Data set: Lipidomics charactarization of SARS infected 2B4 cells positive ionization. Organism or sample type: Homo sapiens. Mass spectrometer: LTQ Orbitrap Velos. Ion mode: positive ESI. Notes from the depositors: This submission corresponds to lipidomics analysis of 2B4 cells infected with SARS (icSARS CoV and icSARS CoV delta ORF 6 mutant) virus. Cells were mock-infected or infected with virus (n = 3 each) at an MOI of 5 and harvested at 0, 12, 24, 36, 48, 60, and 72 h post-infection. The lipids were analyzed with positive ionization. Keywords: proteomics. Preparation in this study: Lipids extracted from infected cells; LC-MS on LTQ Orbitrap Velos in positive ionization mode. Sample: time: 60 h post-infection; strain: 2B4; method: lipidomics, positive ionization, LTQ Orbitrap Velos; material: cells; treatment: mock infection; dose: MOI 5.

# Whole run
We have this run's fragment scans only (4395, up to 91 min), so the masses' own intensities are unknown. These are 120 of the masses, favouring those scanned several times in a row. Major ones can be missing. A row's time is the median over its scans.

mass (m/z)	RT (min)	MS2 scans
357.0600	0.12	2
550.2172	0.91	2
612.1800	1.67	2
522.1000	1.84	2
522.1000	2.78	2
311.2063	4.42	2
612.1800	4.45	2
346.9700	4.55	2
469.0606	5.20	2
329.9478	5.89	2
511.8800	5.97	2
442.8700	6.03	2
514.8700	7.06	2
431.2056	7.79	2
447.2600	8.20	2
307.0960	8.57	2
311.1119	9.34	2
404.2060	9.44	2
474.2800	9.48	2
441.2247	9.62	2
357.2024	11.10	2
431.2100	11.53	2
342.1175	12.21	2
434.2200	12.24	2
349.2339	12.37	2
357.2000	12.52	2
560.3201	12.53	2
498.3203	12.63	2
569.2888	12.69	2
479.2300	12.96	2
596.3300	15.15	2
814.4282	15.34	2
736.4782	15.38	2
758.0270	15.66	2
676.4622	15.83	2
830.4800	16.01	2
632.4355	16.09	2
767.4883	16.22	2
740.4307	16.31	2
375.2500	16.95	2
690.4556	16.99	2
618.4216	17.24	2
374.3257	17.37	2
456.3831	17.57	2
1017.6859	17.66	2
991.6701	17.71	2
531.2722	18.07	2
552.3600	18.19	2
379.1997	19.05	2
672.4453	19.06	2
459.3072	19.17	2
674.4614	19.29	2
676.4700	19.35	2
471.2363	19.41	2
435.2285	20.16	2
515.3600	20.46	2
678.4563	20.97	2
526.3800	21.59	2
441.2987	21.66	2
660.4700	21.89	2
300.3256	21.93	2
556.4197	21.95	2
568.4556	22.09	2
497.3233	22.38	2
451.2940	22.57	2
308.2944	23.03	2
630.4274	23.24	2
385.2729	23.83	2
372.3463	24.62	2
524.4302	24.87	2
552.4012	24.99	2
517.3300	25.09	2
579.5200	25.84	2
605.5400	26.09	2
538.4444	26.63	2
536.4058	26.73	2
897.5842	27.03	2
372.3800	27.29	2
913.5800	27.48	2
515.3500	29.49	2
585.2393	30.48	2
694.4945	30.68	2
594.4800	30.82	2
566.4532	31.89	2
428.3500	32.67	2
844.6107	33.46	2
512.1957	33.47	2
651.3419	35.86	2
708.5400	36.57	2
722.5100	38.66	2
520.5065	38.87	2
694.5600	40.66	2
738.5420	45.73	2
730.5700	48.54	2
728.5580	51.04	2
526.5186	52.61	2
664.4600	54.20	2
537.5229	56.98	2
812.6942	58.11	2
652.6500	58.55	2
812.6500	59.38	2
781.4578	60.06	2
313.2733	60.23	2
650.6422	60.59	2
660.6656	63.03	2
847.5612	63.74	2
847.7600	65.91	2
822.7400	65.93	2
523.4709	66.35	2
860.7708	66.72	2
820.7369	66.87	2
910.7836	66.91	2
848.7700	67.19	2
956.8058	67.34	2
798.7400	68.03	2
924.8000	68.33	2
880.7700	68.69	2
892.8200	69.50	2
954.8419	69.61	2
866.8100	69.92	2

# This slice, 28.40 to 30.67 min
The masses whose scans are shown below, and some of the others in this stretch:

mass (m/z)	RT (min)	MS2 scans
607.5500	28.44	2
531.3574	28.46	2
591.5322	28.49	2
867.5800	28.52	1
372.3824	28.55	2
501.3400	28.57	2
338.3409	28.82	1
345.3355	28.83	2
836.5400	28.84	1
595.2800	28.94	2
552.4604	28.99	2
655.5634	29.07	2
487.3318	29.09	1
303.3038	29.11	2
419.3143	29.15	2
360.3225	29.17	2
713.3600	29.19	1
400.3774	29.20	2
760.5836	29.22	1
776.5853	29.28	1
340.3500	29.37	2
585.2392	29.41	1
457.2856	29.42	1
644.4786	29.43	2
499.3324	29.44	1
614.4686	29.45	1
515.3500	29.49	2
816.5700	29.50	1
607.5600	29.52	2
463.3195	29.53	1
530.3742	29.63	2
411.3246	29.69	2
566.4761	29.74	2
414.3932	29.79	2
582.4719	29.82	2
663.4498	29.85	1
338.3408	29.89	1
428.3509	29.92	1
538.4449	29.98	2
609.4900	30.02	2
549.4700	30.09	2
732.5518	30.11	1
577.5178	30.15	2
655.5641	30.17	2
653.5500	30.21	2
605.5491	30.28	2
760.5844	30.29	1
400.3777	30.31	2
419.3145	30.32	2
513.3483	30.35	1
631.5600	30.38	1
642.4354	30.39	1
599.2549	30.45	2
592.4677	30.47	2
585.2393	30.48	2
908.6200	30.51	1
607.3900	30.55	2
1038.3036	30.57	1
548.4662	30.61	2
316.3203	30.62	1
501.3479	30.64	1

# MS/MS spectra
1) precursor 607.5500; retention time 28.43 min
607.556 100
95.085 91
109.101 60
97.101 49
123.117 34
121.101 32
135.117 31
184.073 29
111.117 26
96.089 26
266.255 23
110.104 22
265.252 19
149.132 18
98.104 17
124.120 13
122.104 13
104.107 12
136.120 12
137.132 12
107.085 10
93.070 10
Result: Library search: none. Formula: undetermined. Small ions: 149.132 C11H17+, 137.132 C10H17+, 135.117 C10H15+, 123.117 C9H15+, 121.101 C9H13+, 111.117 C8H15+, 109.101 C8H13+, 107.085 C8H11+, 104.107 C5H14NO+, 97.101 C7H13+, 95.085 C7H11+, 93.070 C7H9+.

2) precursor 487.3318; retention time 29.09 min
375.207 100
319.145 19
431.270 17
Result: C30H48O3P+; most likely C30H47O3P as [M+H]+. No structure assigned. (p = 0.98). Likely class: Benzene and substituted derivatives.
Peak assignments:
- 431.270 = C26H40O3P+ (C4H8 lost)
- 375.207 = C22H32O3P+
- 319.145 = C18H24O3P+
Candidates for C30H47O3P [M+H]+, with the chance of each:
- CCP(=O)(Oc1ccc(C(C)(C)C)cc1C(C)(C)C)Oc1ccc(C(C)(C)C)cc1C(C)(C)C (in silico) (8%)
- bis(2,4-ditert-butyl-6-methylphenyl) hydrogen phosphite, Cc1cc(C(C)(C)C)cc(C(C)(C)C)c1OP(O)Oc1c(C)cc(C(C)(C)C)cc1C(C)(C)C (6%)
- bis(2,4-ditert-butylphenyl) ethyl phosphite, CCOP(Oc1ccc(C(C)(C)C)cc1C(C)(C)C)Oc1ccc(C(C)(C)C)cc1C(C)(C)C (4%)
- bis(2,6-ditert-butyl-4-methylphenyl) hydrogen phosphite, Cc1cc(C(C)(C)C)c(OP(O)Oc2c(C(C)(C)C)cc(C)cc2C(C)(C)C)c(C(C)(C)C)c1 (4%)
- none of these (78%)

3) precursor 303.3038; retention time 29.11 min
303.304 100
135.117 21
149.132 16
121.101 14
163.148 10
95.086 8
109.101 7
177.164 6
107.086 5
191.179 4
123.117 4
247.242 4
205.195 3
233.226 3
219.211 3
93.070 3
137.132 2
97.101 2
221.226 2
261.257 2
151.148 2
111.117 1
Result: The ion is C22H39+. (p = 1.00).
Peak assignments:
- 303.304 = C22H39+ precursor
- 261.257 = C19H33+ (C3H6 lost)
- 247.242 = C18H31+ (C4H8 lost)
- 233.226 = C17H29+ (C5H10 lost)
- 221.226 = C16H29+ (C6H10 lost)
- 219.211 = C16H27+ (C6H12 lost)
- 205.195 = C15H25+ (C7H14 lost)
- 191.179 = C14H23+
- 177.164 = C13H21+
- 163.148 = C12H19+
- 151.148 = C11H19+
- 149.132 = C11H17+
- 137.132 = C10H17+
- 135.117 = C10H15+
- 123.117 = C9H15+
- 121.101 = C9H13+
- 111.117 = C8H15+
- 109.101 = C8H13+
- 107.086 = C8H11+
- 97.101 = C7H13+
- 95.086 = C7H11+
- 93.070 = C7H9+
Candidates for C22H38 [M+H]+, with the chance of each:
- CCC=CCC=CCC=CCC=CCCCCCCCCC (in silico) (11%)
- none of these (89%)

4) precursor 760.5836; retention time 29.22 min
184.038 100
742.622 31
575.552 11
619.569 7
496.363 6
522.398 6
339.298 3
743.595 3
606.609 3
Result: The ion is C42H83NO8P+. (p = 1.00). Likely class: Glycerophospholipids.
Peak assignments:
- 575.552 = C35H76O3P+
- 184.038 = C11H6NO2+

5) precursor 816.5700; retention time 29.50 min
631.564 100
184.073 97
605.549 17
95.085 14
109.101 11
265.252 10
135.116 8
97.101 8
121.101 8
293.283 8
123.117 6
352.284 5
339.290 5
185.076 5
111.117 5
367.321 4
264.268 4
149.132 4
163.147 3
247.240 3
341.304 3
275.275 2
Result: Fragments are those of a phosphatidylserine. Mass fits PS 38:2, C44H82NO10P, as [M+H]+.
Peak assignments:
- 631.564 = C41H75O4+
- 605.549 = C39H73O4+
- 367.321 = C23H43O3+
- 352.284 = C21H38NO3+
- 339.290 = C21H39O3+
- 293.283 = C20H37O+
- 265.252 = C18H33O+
- 264.268 = C18H34N+
- 135.116 = C10H15+
- 123.117 = C9H15+
- 121.101 = C9H13+
- 111.117 = C8H15+
- 109.101 = C8H13+
- 97.101 = C7H13+
- 95.085 = C7H11+

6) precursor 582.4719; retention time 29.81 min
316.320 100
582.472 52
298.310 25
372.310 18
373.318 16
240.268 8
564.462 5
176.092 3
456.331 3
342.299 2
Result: C34H64NO6+ fits the precursor's mass; [M+H]+ of C34H63NO6. Structure not assigned.
Peak assignments:
- 582.472 = C34H64NO6+ precursor
- 564.462 = C34H62NO5+ (H2O lost)
- 372.310 = C21H42NO4+
- 316.320 = C19H42NO2+
- 298.310 = C19H40NO+
- 240.268 = C16H34N+

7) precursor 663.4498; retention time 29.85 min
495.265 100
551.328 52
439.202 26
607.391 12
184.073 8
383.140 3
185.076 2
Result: C42H63O4P, seen as [M+H]+. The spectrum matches Tris(2,4-di-tert-butylphenyl)phosphate, CC(C)(C)c1ccc(OP(=O)(Oc2ccc(C(C)(C)C)cc2C(C)(C)C)Oc2ccc(C(C)(C)C)cc2C(C)(C)C)c(C(C)(C)C)c1 (MSI level 2). Class: Organic acids and derivatives > Organic phosphoric acids and derivatives.
Peak assignments:
- 607.391 = C38H56O4P+ (C4H8 lost)
- 551.328 = C34H48O4P+
- 495.265 = C30H40O4P+
- 439.202 = C26H32O4P+
- 383.140 = C22H24O4P+

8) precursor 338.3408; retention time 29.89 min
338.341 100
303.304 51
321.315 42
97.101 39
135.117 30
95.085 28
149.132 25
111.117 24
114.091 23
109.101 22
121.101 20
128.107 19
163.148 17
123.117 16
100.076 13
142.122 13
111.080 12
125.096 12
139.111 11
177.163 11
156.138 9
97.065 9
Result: C22H44NO+; most likely C22H43NO as [M+H]+. No structure assigned. (p = 0.97). Likely class: Fatty Acyls.
Peak assignments:
- 338.341 = C22H44NO+ precursor
- 321.315 = C22H41O+ (NH3 lost)
- 303.304 = C22H39+ (H2O + NH3 lost)
- 177.163 = C13H21+
- 163.148 = C12H19+
- 156.138 = C9H18NO+
- 149.132 = C11H17+
- 142.122 = C8H16NO+
- 139.111 = C9H15O+
- 135.117 = C10H15+
- 128.107 = C7H14NO+
- 125.096 = C8H13O+
- 123.117 = C9H15+
- 121.101 = C9H13+
- 114.091 = C6H12NO+
- 111.117 = C8H15+
- 111.080 = C7H11O+
- 109.101 = C8H13+
- 100.076 = C5H10NO+
- 97.101 = C7H13+
- 97.065 = C6H9O+
- 95.085 = C7H11+

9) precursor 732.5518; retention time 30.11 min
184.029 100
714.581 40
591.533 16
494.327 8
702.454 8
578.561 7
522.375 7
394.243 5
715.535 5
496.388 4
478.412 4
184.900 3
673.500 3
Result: Tentative composition C40H79NO8P+. (p = 0.74). Likely class: Glycerophospholipids.
Peak assignments:
- 591.533 = C38H71O4+
- 184.029 = C8H9O3P+•

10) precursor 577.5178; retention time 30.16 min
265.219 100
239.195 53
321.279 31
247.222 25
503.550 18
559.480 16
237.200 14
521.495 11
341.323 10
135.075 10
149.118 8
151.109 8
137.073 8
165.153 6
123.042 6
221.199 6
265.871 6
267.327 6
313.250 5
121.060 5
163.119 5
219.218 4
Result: Tentative composition C37H69O4+. Much of the strong signal is not assigned to this ion.

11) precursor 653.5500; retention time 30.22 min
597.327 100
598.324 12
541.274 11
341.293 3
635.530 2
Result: Tentative composition C41H74NaO4+. Another ion of the same compound would help confirm this. Much of the strong signal is not assigned to this ion.

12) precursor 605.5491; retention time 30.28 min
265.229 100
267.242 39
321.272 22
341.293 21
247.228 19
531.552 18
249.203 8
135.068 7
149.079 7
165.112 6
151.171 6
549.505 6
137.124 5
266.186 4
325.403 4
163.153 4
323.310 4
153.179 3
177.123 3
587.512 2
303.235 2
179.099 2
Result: The ion is C39H73O4+. This scan alone may not settle the call. Much of the strong signal is not assigned to this ion.

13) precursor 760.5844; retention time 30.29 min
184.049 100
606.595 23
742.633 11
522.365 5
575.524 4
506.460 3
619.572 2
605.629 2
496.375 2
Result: Tentative composition C42H83NO8P+. (p = 0.84) Likely class: Glycerophospholipids.

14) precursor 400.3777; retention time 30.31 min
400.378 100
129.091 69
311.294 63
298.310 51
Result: The ion is C24H50NO3+. (p = 0.97).
Peak assignments:
- 400.378 = C24H50NO3+ precursor
- 311.294 = C20H39O2+ (C4H11NO lost)
- 298.310 = C19H40NO+
- 129.091 = C7H13O2+

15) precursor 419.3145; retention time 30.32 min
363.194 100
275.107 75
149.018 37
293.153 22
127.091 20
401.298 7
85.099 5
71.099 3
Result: The ion is C26H43O4+. This scan alone may not settle the call. Much of the strong signal is not assigned to this ion.

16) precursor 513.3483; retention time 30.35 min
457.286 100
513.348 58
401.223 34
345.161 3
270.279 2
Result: Tentative composition C32H50O3P+. (p = 0.72).
Peak assignments:
- 513.348 = C32H50O3P+ precursor
- 457.286 = C28H42O3P+ (C4H8 lost)
- 401.223 = C24H34O3P+
Candidates for C32H49O3P [M+H]+, with the chance of each:
- CC(C)COp1oc2c(C(C)(C)C)cc(C(C)(C)C)cc2c2cc(C(C)(C)C)cc(C(C)(C)C)c2o1 (12%)
- CCCCOp1oc2c(C(C)(C)C)cc(C(C)(C)C)cc2c2cc(C(C)(C)C)cc(C(C)(C)C)c2o1 (in silico) (8%)
- CC(C)COp1oc2c(CC(C)C)cc(CC(C)C)cc2c2cc(CC(C)C)cc(CC(C)C)c2o1 (4%)
- none of these (76%)

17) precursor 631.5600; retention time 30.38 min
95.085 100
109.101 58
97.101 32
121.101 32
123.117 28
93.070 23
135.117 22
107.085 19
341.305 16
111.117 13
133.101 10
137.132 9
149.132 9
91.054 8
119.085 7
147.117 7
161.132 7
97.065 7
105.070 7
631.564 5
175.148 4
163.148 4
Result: C41H75O4+; most likely C41H76O5 as [M+H-H2O]+. No structure assigned. (p = 0.88). Likely class: Glycerolipids.
Peak assignments:
- 631.564 = C41H75O4+ precursor
- 341.305 = C21H41O3+
- 175.148 = C13H19+
- 161.132 = C12H17+
- 149.132 = C11H17+
- 147.117 = C11H15+
- 137.132 = C10H17+
- 135.117 = C10H15+
- 133.101 = C10H13+
- 123.117 = C9H15+
- 121.101 = C9H13+
- 119.085 = C9H11+
- 111.117 = C8H15+
- 109.101 = C8H13+
- 107.085 = C8H11+
- 105.070 = C8H9+
- 97.101 = C7H13+
- 97.065 = C6H9O+
- 95.085 = C7H11+
- 93.070 = C7H9+
- 91.054 = C7H7+

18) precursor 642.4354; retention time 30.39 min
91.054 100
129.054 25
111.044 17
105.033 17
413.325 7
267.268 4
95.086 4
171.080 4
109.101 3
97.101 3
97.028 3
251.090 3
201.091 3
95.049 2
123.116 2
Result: C38H60NO7+; most likely C38H56O7 as [M+NH4]+. No structure assigned. (p = 0.97).
Peak assignments:
- 413.325 = C24H45O5+
- 129.054 = C6H9O3+
- 111.044 = C6H7O2+
- 105.033 = C7H5O+
- 91.054 = C7H7+
Candidates for C38H56O7 [M+NH4]+, with the chance of each:
- CCCCCCCCCCCCCCCCCC(=O)OCC(O)C1OC(c2ccccc2)OC2COC(c3ccccc3)OC21 (12%)
- CC(C)CCCCCCCCCCCCCCC(=O)OCC(O)C1OC(c2ccccc2)OC2COC(c3ccccc3)OC21 (4%)
- none of these (84%)

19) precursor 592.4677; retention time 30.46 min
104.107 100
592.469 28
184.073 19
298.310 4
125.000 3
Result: C32H67NO6P+; most likely C32H66NO6P as [M+H]+. No structure assigned. (p = 0.98). Likely class: Glycerophospholipids.
Peak assignments:
- 592.469 = C32H67NO6P+ precursor
- 184.073 = C5H15NO4P+
- 104.107 = C5H14NO+

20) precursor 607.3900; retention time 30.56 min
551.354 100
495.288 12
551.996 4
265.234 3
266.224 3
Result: Tentative composition C38H56O4P+. This scan alone may not settle the call. Much of the strong signal is not assigned to this ion.

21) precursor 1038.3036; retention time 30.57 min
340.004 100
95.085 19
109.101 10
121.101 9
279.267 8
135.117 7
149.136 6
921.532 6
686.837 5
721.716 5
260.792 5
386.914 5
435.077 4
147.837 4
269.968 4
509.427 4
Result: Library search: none. Formula: undetermined. Small ions: 135.117 C10H15+, 121.101 C9H13+, 109.101 C8H13+, 95.085 C7H11+.

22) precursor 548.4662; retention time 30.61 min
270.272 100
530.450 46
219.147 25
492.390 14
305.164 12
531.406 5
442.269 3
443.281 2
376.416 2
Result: Tentative composition C34H62NO4+. This scan alone may not settle the call.

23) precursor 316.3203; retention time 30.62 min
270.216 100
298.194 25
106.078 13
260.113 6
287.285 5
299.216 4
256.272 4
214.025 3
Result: Tentative composition C19H42NO2+. This scan alone may not settle the call. Much of the strong signal is not assigned to this ion.

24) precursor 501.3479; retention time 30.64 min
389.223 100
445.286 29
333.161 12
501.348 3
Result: C31H50O3P+; most likely C31H49O3P as [M+H]+. No structure assigned. (p = 0.97). Likely class: Benzene and substituted derivatives.
Peak assignments:
- 501.348 = C31H50O3P+ precursor
- 445.286 = C27H42O3P+ (C4H8 lost)
- 389.223 = C23H34O3P+
- 333.161 = C19H26O3P+

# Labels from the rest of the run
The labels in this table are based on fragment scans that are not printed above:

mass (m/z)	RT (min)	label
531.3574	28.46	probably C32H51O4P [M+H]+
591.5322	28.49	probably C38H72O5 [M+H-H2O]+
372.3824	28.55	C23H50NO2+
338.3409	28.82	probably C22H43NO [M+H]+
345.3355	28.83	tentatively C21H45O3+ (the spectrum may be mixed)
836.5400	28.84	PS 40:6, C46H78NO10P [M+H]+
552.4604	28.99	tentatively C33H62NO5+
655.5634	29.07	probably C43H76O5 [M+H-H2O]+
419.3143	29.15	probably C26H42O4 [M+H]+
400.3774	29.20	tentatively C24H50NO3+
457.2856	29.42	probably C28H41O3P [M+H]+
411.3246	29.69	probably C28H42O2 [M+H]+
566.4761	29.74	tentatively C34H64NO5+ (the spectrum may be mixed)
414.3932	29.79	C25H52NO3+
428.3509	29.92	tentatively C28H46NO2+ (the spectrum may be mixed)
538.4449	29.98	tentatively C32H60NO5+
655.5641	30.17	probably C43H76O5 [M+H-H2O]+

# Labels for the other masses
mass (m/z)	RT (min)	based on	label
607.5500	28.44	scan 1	no label
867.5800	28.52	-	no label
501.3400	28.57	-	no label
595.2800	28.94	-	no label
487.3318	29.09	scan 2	probably C30H47O3P [M+H]+
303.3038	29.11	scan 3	C22H39+
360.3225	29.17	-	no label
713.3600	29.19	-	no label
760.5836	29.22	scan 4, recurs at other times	C42H83NO8P+ (perhaps background, or a peak's tail)
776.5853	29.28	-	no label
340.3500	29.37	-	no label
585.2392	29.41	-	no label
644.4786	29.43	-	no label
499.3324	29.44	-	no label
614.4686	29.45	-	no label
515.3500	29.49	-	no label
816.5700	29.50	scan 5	PS 38:2, C44H82NO10P [M+H]+
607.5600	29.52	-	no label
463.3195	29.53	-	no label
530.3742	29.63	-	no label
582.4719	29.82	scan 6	probably C34H63NO6 [M+H]+
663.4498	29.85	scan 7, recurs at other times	putatively Tris(2,4-di-tert-butylphenyl)phosphate, C42H63O4P [M+H]+, usually a lab contaminant (perhaps background, or a peak's tail)
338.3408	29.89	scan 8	probably C22H43NO [M+H]+
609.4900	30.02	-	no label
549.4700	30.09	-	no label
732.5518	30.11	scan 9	tentatively C40H79NO8P+
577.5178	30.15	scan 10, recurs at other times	tentatively C37H69O4+ (the spectrum may be mixed) (perhaps background, or a peak's tail)
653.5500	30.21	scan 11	tentatively C41H74NaO4+ (the spectrum may be mixed)
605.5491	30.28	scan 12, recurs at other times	probably C39H73O4+ (the spectrum may be mixed) (perhaps background, or a peak's tail)
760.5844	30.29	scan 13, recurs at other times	tentatively C42H83NO8P+ (perhaps background, or a peak's tail)
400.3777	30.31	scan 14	C24H50NO3+
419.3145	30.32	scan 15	probably C26H43O4+ (the spectrum may be mixed)
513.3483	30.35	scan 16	tentatively C32H50O3P+
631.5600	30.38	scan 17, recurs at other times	probably C41H76O5 [M+H-H2O]+ (perhaps background, or a peak's tail)
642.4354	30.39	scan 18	probably C38H56O7 [M+NH4]+
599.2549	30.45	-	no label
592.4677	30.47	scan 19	probably C32H66NO6P [M+H]+
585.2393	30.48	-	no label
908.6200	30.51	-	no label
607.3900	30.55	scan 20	tentatively C38H56O4P+ (the spectrum may be mixed)
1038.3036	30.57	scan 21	no label
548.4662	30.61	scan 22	tentatively C34H62NO4+
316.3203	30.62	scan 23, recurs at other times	tentatively C19H42NO2+ (the spectrum may be mixed) (perhaps background, or a peak's tail)
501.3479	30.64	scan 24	probably C31H49O3P [M+H]+